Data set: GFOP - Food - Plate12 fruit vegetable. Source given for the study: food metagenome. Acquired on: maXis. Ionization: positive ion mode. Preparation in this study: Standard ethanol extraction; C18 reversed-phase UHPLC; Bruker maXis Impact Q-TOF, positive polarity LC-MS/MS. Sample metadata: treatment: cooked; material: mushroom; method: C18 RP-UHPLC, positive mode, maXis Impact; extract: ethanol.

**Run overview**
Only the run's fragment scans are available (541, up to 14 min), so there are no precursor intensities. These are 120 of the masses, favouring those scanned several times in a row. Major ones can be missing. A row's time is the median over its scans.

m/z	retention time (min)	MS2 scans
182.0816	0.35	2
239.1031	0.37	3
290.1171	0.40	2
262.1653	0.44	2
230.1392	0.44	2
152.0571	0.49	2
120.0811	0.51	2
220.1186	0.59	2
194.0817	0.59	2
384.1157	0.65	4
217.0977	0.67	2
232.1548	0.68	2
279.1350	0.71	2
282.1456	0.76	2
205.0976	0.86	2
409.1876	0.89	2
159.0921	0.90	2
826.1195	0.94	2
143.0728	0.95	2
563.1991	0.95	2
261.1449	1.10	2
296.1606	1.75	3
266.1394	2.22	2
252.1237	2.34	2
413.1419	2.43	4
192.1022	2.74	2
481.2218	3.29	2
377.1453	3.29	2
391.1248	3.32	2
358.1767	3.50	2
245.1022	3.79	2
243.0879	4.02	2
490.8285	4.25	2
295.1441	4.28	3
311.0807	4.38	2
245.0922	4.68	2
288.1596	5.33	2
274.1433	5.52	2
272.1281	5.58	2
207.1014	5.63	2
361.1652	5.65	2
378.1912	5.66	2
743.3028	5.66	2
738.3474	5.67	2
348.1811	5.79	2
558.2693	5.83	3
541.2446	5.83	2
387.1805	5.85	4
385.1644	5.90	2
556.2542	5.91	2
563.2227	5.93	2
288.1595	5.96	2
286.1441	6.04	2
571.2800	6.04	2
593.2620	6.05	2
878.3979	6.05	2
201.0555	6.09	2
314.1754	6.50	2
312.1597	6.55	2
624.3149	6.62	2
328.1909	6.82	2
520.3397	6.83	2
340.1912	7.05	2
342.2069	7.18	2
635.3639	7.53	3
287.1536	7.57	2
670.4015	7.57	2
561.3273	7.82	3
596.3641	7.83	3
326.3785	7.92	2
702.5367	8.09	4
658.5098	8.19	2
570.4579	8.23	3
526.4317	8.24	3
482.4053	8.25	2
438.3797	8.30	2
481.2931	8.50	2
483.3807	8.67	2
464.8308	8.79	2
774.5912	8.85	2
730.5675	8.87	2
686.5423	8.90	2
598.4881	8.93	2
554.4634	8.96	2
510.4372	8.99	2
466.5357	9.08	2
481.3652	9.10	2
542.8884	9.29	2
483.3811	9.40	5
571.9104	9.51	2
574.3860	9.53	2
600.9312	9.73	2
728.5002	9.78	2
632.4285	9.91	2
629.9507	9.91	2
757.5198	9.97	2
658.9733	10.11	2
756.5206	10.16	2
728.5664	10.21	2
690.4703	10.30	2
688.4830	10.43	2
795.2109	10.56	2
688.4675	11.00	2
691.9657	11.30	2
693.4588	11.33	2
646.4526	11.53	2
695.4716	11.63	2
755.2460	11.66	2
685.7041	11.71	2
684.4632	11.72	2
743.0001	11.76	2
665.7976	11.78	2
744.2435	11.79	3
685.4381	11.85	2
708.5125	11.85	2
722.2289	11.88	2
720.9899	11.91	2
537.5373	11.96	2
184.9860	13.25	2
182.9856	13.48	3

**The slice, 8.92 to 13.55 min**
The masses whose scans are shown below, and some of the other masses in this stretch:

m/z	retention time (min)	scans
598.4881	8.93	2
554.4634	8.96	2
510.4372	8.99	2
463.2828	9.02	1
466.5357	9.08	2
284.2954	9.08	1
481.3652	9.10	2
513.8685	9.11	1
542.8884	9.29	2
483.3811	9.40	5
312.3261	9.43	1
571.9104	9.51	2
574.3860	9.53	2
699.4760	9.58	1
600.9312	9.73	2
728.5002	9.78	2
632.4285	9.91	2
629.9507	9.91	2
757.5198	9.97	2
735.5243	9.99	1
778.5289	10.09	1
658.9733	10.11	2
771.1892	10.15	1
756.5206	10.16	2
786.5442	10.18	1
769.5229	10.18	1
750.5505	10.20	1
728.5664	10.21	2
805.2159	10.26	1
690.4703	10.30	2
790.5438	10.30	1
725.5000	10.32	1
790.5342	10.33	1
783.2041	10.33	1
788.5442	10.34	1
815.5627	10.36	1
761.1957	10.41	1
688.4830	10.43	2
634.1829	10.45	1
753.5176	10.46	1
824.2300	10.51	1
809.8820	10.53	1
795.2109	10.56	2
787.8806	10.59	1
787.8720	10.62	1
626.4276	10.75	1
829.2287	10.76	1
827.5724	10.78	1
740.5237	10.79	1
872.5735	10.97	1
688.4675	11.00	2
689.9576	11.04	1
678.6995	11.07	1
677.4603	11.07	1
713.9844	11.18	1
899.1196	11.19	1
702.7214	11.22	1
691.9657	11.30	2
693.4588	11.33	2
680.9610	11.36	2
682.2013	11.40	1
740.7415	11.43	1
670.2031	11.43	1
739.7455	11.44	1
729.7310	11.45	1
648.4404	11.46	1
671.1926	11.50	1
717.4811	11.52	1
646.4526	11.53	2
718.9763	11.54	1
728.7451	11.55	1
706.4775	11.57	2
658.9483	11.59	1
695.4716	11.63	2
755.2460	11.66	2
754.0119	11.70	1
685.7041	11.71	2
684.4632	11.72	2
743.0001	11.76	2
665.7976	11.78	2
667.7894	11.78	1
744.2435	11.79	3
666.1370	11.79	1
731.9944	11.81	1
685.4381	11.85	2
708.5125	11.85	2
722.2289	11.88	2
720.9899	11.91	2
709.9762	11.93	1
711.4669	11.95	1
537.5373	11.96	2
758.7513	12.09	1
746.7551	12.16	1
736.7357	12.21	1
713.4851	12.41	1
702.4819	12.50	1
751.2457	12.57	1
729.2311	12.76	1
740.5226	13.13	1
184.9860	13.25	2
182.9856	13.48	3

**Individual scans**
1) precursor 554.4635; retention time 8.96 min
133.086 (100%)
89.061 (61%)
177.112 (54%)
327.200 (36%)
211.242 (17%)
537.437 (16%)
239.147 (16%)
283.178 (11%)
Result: Likely formula C29H60O8 ([M+NH4]+, ion C29H64NO8+). (p = 0.97).
Ranked candidates for C29H60O8 [M+NH4]+:
  CCCCCCCCCCCCCCCOCCOCCOCCOCCOCCOCCOCCO 0.24
  CCCCCCCCCCCCCC(C)OCCOCCOCCOCCOCCOCCOCCO (in silico) 0.06
  something else 0.70
Peaks:
  537.437 C29H61O8+ (loss of NH3)
  211.242 C15H31+

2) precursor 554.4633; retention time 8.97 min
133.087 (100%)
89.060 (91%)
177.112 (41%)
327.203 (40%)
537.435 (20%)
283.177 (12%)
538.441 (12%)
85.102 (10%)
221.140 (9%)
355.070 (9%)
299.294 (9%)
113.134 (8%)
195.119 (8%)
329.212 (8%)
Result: Likely formula C29H60O8 ([M+NH4]+, ion C29H64NO8+). (p = 0.96). Likely class: Organooxygen compounds.
Ranked candidates for C29H60O8 [M+NH4]+:
  CCCCCCCCCCCCCCCOCCOCCOCCOCCOCCOCCOCCO 0.48
  something else 0.52
Peaks:
  537.435 C29H61O8+ (loss of NH3)
  327.203 C14H31O8+
  299.294 C19H39O2+
  283.177 C12H27O7+
  85.102 C6H13+

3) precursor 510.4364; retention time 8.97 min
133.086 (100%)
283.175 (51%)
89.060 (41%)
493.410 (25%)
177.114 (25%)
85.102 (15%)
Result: The ion is C27H60NO7+. (p = 1.00).
Peaks:
  493.410 C27H57O7+ (loss of NH3)
  283.175 C12H27O7+
  85.102 C6H13+

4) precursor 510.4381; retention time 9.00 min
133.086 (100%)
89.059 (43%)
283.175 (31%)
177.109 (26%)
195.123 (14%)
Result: Likely formula C27H56O7 ([M+NH4]+, ion C27H60NO7+). (p = 0.93). Likely class: Organooxygen compounds. This scan alone may not settle the call.
Ranked candidates for C27H56O7 [M+NH4]+:
  CCCCCCCCCCCCCCCOCCOCCOCCOCCOCCOCCO 0.45
  something else 0.55
Peaks:
  283.175 C12H27O7+
  195.123 C8H19O5+

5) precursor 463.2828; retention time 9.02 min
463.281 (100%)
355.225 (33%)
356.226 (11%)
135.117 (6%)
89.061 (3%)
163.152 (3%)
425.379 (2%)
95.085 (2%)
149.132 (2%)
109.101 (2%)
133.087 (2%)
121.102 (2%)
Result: Likely formula C28H40O4 ([M+Na]+, ion C28H40NaO4+). (p = 0.72).
Ranked candidates for C28H40O4 [M+Na]+:
  Jiangxienone, CC(C)C(C)C=CC(C)C1CCC2C(=CC(=O)OC3(C)CCC=CC3=O)C(=O)CCC21C 0.48
  something else 0.52
Peaks:
  463.281 C28H40NaO4+ (precursor)
  355.225 C21H32NaO3+ (loss of C7H8O)
  149.132 C11H17+
  135.117 C10H15+
  121.102 C9H13+
  109.101 C8H13+
  95.085 C7H11+

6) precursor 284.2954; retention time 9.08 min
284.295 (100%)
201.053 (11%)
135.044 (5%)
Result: The ion is C18H38NO+.

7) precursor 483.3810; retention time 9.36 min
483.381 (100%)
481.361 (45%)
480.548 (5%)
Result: Ion formula probably C30H52NaO3+. This scan alone may not settle the call.

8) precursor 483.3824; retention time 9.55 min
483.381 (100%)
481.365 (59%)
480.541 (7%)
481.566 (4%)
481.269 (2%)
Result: Ion formula probably C30H52NaO3+.

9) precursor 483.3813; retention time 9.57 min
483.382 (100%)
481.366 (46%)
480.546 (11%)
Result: Ion formula probably C30H52NaO3+. This scan alone may not settle the call.

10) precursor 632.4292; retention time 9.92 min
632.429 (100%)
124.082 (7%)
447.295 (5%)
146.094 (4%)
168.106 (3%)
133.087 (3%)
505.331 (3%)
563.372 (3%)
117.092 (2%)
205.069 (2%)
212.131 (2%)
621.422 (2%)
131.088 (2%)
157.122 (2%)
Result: Fragments with one fitting formula: 133.087 C6H13O3+, 117.092 C6H13O2+. Possible markers: 133.087 (polyethylene glycol unit).

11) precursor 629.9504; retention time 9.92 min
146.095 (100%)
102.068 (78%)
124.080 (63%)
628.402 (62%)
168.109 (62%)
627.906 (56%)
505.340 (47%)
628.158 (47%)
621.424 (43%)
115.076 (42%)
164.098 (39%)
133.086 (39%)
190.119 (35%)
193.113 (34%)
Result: Fragments with one fitting formula: 133.086 C6H13O3+, 115.076 C6H11O2+. Possible markers: 133.086 (polyethylene glycol unit).

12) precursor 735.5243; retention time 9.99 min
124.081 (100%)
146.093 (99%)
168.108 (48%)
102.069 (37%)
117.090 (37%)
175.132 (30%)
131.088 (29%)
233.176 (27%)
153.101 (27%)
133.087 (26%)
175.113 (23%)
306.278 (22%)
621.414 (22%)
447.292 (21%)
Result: Fragments with one fitting formula: 133.087 C6H13O3+. Possible markers: 133.087 (polyethylene glycol unit).

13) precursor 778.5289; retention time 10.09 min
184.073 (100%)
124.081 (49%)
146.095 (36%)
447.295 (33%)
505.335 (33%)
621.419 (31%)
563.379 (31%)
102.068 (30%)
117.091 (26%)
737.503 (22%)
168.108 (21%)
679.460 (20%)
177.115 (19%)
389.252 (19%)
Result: Unknown.

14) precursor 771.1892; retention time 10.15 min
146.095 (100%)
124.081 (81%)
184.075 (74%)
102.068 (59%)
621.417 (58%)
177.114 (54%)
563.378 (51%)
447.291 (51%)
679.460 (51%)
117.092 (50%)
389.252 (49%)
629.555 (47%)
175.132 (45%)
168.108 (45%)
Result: Fragments with one fitting formula: 117.092 C6H13O2+.

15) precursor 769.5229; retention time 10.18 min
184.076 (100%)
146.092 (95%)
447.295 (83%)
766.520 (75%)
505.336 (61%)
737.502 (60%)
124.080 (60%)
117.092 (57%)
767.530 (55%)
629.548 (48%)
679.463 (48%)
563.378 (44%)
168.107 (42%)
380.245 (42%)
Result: Fragments with one fitting formula: 146.092 C5H12N3O2+, 117.092 C6H13O2+.

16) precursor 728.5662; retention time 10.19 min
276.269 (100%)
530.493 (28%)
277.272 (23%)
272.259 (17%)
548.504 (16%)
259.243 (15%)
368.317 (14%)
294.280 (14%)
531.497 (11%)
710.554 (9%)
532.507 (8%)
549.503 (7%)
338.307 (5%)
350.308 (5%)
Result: Lipid HexCer 35:2;O3 (C41H77NO9, [M+H]+); chains and positions are not fixed. (p = 0.96).
Peaks:
  710.554 C41H76NO8+ (loss of H2O)
  549.503 C39H65O+
  548.504 C35H66NO3+ (loss of C6H12O6)
  532.507 C35H66NO2+ (loss of C6H12O7)
  530.493 C35H64NO2+ (loss of C6H14O7)
  368.317 C22H42NO3+
  350.308 C22H40NO2+
  338.307 C21H40NO2+
  294.280 C19H36NO+
  276.269 C19H34N+
  272.259 C16H34NO2+
  259.243 C19H31+

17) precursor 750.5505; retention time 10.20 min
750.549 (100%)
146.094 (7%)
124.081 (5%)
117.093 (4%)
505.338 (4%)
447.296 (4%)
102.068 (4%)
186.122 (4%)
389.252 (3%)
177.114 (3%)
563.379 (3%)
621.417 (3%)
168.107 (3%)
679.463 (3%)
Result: Appears at about the same time as scan 16, and together they fit one molecule, C41H77NO9, as [M+H]+ there and [M+Na]+ here. From this scan alone: No confident match or formula.

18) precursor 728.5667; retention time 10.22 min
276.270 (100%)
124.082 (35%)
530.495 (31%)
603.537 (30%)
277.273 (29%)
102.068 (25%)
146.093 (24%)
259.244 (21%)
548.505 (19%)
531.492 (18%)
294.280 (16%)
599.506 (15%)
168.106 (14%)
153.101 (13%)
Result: Likely the lipid HexCer 35:2;O3 (C41H77NO9, [M+H]+). (p = 0.76).
Peaks:
  603.537 C39H71O4+ (loss of C2H7NO5)
  599.506 C39H67O4+
  548.505 C35H66NO3+ (loss of C6H12O6)
  531.492 C39H63+
  530.495 C35H64NO2+ (loss of C6H14O7)
  294.280 C19H36NO+
  276.270 C19H34N+
  259.244 C19H31+

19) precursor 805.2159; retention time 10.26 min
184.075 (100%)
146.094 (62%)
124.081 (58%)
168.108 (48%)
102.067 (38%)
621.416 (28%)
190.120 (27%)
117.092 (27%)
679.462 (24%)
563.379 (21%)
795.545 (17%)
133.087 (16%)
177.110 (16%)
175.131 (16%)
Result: Fragments with one fitting formula: 117.092 C6H13O2+.

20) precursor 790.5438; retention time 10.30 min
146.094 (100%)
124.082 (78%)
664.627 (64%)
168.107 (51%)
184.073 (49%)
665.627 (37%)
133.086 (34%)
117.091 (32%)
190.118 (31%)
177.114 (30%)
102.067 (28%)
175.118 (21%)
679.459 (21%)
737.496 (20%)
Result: Fragments with one fitting formula: 133.086 C6H13O3+, 117.091 C6H13O2+. Possible markers: 133.086 (polyethylene glycol unit).

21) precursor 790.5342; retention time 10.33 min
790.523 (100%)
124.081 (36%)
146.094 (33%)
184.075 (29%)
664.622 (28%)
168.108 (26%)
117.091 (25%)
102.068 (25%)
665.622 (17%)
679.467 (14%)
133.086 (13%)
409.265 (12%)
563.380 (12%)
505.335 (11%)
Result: Precursor ion composition C45H77NO8P+; no structure assigned.
Peaks:
  679.467 C39H68O7P+ (loss of C6H9NO)
  505.335 C29H48NO4P+•
  184.075 C5H15NO4P+
  117.091 C6H13O2+

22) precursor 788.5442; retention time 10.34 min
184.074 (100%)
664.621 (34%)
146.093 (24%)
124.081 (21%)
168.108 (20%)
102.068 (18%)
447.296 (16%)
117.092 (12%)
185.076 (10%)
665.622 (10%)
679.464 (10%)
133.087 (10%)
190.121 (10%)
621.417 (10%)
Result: Ion formula probably C42H79NO10P+. (p = 0.80).
Peaks:
  621.417 C32H62O9P+ (loss of C10H17NO)
  184.074 C5H15NO4P+
  117.092 C6H13O2+

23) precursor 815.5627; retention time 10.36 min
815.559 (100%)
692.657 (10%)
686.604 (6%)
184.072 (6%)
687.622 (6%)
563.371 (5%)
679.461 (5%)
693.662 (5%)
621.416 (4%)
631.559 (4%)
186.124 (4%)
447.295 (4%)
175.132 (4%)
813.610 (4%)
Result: Unknown.

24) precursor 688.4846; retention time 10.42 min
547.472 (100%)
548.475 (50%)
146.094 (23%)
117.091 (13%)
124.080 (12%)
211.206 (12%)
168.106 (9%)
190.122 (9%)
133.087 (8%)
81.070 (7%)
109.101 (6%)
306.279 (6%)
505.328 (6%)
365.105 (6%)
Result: Fragments with one fitting formula: 133.087 C6H13O3+, 109.101 C8H13+, 81.070 C6H9+.

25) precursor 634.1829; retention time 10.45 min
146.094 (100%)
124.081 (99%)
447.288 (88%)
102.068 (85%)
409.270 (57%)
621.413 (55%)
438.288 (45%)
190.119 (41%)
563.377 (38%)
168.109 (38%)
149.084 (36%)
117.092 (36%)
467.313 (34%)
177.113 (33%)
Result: Fragments with one fitting formula: 117.092 C6H13O2+.

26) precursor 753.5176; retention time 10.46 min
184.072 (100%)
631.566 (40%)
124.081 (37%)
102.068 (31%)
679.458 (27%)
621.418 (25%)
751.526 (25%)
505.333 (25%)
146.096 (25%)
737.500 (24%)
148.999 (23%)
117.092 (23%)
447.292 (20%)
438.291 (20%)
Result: Ion formula probably C41H74N2O8P+. (p = 0.60).
Peaks:
  737.500 C41H72NO8P+•
  621.418 C38H58N2O3P+
  505.333 C29H48NO4P+•
  447.292 C26H42NO3P+•
  438.291 C25H43O4P+•
  117.092 C6H13O2+

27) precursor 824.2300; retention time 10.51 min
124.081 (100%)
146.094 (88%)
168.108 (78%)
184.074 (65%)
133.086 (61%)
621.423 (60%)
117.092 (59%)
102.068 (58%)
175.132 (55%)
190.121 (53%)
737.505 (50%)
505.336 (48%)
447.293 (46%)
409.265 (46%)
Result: Fragments with one fitting formula: 117.092 C6H13O2+.

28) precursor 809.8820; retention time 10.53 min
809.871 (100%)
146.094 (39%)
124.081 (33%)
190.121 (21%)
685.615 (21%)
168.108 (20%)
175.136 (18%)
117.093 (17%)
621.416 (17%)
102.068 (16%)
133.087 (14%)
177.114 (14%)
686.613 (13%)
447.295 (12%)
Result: Fragments with one fitting formula: 133.087 C6H13O3+. Possible markers: 133.087 (polyethylene glycol unit).

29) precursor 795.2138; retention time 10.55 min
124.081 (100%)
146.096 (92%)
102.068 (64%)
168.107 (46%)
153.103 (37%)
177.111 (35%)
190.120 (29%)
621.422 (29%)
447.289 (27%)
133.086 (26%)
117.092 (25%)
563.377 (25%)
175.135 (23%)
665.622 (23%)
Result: Fragments with one fitting formula: 146.096 C10H12N+.

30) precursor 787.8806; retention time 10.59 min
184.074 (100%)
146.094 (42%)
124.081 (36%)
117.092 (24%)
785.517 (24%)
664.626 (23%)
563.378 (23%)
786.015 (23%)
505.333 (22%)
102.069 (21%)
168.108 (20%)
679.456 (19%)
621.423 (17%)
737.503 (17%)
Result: Fragments with one fitting formula: 117.092 C6H13O2+.

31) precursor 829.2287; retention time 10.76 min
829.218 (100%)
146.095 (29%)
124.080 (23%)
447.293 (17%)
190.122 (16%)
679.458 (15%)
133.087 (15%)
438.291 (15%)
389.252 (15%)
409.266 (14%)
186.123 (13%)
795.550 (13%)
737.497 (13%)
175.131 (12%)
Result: Fragments with one fitting formula: 133.087 C6H13O3+. Possible markers: 133.087 (polyethylene glycol unit).

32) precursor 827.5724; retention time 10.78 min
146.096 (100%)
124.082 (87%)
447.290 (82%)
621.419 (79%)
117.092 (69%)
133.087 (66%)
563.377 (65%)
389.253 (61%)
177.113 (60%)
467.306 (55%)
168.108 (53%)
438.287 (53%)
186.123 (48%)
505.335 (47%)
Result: Fragments with one fitting formula: 133.087 C6H13O3+. Possible markers: 133.087 (polyethylene glycol unit).

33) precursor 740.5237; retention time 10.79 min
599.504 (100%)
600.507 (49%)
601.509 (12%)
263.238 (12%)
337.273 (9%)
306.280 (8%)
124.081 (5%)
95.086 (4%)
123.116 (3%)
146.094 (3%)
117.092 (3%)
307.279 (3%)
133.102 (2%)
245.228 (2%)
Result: phosphatidylethanolamine; PE 36:4; C41H74NO8P; [M+H]+. Sum composition; the individual chains are not resolved.
Peaks:
  599.504 C39H67O4+ (loss of C2H8NO4P)
  337.273 C21H37O3+
  306.280 C20H36NO+
  263.238 C18H31O+

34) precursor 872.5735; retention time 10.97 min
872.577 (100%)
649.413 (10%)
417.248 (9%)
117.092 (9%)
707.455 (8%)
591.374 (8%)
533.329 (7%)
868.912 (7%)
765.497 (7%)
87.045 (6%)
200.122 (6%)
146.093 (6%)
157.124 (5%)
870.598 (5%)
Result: Fragments with one fitting formula: 117.092 C6H13O2+, 87.045 C4H7O2+.

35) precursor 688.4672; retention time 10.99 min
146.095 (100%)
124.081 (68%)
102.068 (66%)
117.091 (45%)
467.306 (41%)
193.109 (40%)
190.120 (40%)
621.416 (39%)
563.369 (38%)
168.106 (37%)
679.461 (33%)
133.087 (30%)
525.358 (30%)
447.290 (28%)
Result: Fragments with one fitting formula: 133.087 C6H13O3+. Possible markers: 133.087 (polyethylene glycol unit).

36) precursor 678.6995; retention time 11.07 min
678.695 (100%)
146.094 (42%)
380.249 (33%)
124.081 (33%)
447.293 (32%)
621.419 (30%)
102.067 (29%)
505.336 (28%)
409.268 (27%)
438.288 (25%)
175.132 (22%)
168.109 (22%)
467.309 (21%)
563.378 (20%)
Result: No confident match or formula.

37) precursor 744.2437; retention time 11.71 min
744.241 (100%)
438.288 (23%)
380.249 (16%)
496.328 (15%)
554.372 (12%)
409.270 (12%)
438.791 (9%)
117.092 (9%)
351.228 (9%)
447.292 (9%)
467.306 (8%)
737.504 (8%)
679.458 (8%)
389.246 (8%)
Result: Fragments with one fitting formula: 117.092 C6H13O2+.

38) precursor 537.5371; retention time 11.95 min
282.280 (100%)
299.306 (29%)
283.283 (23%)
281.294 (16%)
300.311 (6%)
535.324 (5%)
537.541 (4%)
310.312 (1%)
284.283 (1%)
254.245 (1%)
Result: Tentatively N-[2-(hexadecanoylamino)ethyl]hexadecanamide, CCCCCCCCCCCCCCCC(=O)NCCNC(=O)CCCCCCCCCCCCCCC or a related isomer (C34H68N2O2, [M+H]+). (p = 0.68). Likely class: Fatty Acyls.
Peaks:
  537.541 C34H69N2O2+ (precursor)
  299.306 C18H39N2O+
  282.280 C18H36NO+
  281.294 C18H37N2+

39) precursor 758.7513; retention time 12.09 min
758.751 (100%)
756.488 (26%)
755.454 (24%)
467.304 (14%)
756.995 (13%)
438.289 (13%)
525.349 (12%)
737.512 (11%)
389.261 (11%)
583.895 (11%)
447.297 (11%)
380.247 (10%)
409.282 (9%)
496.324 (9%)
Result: Not annotated.

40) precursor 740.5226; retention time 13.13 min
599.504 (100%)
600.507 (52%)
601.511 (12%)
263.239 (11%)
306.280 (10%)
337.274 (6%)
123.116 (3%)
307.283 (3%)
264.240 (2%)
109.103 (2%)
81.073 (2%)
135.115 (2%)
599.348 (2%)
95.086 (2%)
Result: Level 3: PE 36:4 | C41H74NO8P | [M+H]+.
Peaks:
  599.504 C39H67O4+ (loss of C2H8NO4P)
  337.274 C21H37O3+
  306.280 C20H36NO+

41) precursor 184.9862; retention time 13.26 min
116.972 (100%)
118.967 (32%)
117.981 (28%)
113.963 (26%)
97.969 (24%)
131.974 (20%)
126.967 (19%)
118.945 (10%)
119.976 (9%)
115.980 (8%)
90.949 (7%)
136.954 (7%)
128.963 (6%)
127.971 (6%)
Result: Likely inorganic or metal-containing ion. (p = 0.80)

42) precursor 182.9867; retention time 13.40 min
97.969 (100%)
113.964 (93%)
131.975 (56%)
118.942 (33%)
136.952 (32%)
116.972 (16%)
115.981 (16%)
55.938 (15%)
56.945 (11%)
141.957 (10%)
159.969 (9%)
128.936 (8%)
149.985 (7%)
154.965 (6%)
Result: Likely inorganic or metal-containing ion. (p = 0.80)

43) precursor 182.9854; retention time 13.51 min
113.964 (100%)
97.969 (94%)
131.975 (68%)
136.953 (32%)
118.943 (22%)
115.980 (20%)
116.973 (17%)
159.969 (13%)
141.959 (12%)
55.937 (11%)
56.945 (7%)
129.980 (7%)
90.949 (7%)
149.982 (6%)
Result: Likely inorganic or metal-containing ion. (p = 0.80)

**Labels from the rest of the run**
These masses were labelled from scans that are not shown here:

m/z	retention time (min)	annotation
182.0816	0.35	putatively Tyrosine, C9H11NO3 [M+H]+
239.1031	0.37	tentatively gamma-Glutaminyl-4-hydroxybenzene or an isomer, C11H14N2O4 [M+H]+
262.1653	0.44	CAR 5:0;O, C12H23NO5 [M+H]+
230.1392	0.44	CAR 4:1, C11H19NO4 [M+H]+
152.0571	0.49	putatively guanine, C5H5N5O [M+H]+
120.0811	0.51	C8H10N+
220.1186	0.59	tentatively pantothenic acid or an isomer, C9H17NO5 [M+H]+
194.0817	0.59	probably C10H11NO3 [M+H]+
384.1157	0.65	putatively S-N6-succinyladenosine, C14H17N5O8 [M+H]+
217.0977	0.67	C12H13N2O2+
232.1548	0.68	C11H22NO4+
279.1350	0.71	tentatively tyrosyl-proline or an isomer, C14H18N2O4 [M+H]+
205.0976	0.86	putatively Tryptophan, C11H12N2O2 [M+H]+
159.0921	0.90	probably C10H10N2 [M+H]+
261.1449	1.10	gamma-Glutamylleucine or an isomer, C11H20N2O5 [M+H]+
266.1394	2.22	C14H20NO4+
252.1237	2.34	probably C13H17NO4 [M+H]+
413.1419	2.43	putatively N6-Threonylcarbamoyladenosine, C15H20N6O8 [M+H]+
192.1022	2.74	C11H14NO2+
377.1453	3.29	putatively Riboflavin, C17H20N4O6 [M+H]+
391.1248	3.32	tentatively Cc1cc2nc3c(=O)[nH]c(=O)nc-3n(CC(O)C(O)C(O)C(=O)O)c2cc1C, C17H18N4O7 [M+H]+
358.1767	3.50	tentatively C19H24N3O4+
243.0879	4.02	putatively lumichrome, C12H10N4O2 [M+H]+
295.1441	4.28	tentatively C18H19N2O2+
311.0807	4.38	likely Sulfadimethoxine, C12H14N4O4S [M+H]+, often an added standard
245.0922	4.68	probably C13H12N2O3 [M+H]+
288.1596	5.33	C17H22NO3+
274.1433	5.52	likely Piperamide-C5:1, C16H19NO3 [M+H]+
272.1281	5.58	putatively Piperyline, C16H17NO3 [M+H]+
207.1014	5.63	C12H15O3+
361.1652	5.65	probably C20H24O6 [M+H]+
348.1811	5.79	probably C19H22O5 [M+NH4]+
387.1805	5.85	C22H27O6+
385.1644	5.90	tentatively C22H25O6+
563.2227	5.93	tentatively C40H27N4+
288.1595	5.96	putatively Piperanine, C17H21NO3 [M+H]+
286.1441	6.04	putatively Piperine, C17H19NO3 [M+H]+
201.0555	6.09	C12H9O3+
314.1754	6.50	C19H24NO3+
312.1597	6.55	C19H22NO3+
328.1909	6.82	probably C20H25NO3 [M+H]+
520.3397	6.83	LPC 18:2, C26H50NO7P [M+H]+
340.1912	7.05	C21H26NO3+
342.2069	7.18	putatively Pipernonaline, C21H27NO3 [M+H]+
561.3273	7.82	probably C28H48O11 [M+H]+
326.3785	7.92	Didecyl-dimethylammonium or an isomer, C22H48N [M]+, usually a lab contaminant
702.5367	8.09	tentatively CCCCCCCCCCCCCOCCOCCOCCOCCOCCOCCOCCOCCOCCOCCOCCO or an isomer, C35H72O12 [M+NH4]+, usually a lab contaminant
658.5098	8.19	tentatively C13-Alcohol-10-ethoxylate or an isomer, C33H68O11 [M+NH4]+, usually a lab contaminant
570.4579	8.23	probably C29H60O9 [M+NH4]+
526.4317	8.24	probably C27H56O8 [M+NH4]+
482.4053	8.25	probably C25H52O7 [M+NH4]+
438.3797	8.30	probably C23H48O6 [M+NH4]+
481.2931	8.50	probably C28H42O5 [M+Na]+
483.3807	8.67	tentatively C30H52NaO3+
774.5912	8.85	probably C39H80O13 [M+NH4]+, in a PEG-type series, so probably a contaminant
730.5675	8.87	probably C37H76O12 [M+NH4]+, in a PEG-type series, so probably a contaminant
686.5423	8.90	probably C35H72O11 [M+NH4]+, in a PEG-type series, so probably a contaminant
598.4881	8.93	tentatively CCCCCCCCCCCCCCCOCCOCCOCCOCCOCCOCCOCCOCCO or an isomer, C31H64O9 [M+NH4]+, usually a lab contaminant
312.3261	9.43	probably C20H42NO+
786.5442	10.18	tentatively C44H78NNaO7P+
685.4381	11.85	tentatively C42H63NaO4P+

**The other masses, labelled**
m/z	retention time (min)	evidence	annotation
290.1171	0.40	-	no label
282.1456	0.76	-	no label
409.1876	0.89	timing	probably [2M+H]+ of the molecule that gives 205.0976 (putatively Tryptophan)
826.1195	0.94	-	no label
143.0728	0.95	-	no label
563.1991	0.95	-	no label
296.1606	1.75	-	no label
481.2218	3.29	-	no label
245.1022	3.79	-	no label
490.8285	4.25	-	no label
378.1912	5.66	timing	probably [M+NH4]+ of the molecule that gives 361.1652 (C20H24O6)
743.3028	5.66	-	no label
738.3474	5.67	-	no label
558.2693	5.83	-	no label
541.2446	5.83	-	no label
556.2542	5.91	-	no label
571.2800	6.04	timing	probably [2M+H]+ of the molecule that gives 286.1441 (putatively Piperine)
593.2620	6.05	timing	probably [2M+Na]+ of the molecule that gives 286.1441 (putatively Piperine)
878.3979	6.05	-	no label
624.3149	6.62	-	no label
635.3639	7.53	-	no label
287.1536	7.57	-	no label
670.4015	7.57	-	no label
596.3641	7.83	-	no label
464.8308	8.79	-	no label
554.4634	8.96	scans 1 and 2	probably C29H60O8 [M+NH4]+, in a PEG-type series, so probably a contaminant
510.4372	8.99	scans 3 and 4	probably C27H56O7 [M+NH4]+, in a PEG-type series, so probably a contaminant
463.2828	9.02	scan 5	probably C28H40O4 [M+Na]+
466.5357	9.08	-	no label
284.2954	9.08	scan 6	probably C18H38NO+
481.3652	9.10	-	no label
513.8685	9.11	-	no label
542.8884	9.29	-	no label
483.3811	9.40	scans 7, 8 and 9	tentatively C30H52NaO3+
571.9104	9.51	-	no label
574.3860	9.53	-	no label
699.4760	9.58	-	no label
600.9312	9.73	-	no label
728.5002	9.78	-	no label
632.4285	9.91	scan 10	no label
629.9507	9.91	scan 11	no label
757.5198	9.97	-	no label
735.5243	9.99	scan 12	no label
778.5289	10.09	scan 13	no label
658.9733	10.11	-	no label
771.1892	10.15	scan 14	no label
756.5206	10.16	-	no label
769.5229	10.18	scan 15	no label
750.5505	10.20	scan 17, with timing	probably [M+Na]+ of the molecule that gives 728.5664 (HexCer 35:2;O3)
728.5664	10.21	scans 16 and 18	HexCer 35:2;O3, C41H77NO9 [M+H]+
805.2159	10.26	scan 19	no label
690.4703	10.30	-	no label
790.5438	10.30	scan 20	no label
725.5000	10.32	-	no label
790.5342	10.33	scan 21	C45H77NO8P+
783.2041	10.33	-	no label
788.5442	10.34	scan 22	tentatively C42H79NO10P+
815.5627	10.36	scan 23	no label
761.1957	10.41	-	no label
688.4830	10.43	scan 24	no label
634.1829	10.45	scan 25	no label
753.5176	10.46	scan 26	tentatively C41H74N2O8P+
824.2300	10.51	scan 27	no label
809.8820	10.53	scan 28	no label
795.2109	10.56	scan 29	no label
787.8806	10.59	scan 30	no label
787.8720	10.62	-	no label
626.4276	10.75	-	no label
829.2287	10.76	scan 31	no label
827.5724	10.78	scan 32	no label
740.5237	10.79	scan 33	PE 36:4, C41H74NO8P [M+H]+
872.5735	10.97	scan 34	no label
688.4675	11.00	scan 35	no label
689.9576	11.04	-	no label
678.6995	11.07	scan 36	no label
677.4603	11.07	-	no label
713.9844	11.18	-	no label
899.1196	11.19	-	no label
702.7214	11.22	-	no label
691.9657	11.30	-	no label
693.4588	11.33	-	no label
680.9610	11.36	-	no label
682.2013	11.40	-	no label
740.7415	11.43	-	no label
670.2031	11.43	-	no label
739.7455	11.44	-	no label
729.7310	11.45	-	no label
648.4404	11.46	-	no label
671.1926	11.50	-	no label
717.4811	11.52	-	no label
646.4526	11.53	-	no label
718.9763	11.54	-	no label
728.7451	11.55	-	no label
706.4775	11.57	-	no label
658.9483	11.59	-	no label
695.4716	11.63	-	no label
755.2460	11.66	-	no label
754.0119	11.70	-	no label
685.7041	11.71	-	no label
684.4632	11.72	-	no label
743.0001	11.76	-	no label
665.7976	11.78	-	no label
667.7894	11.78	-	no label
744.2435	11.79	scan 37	no label
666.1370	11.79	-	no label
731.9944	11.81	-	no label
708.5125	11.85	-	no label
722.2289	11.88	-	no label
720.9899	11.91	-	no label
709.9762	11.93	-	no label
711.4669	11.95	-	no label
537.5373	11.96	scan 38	tentatively N-[2-(hexadecanoylamino)ethyl]hexadecanamide or an isomer, C34H68N2O2 [M+H]+, usually a lab contaminant
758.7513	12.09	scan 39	no label
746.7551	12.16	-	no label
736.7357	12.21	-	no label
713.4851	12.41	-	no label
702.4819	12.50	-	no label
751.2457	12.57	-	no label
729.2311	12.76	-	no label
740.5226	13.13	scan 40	PE 36:4, C41H74NO8P [M+H]+
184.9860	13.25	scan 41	probably an inorganic or metal-containing ion
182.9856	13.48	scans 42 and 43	probably an inorganic or metal-containing ion

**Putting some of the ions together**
- At 0.86 min, 2 masses probably come from one molecule, putatively Tryptophan (C11H12N2O2): 205.0976 [M+H]+ and 409.1876 [2M+H]+.
- At 5.65 min, 2 masses probably come from one molecule, C20H24O6: 361.1652 [M+H]+ and 378.1912 [M+NH4]+.
- At 6.04 min, 3 masses probably come from one molecule, putatively Piperine (C17H19NO3): 286.1441 [M+H]+, 571.2800 [2M+H]+ and 593.2620 [2M+Na]+.
- At 10.21 min, 2 masses probably come from one molecule, HexCer 35:2;O3 (C41H77NO9): 728.5664 [M+H]+ and 750.5505 [M+Na]+.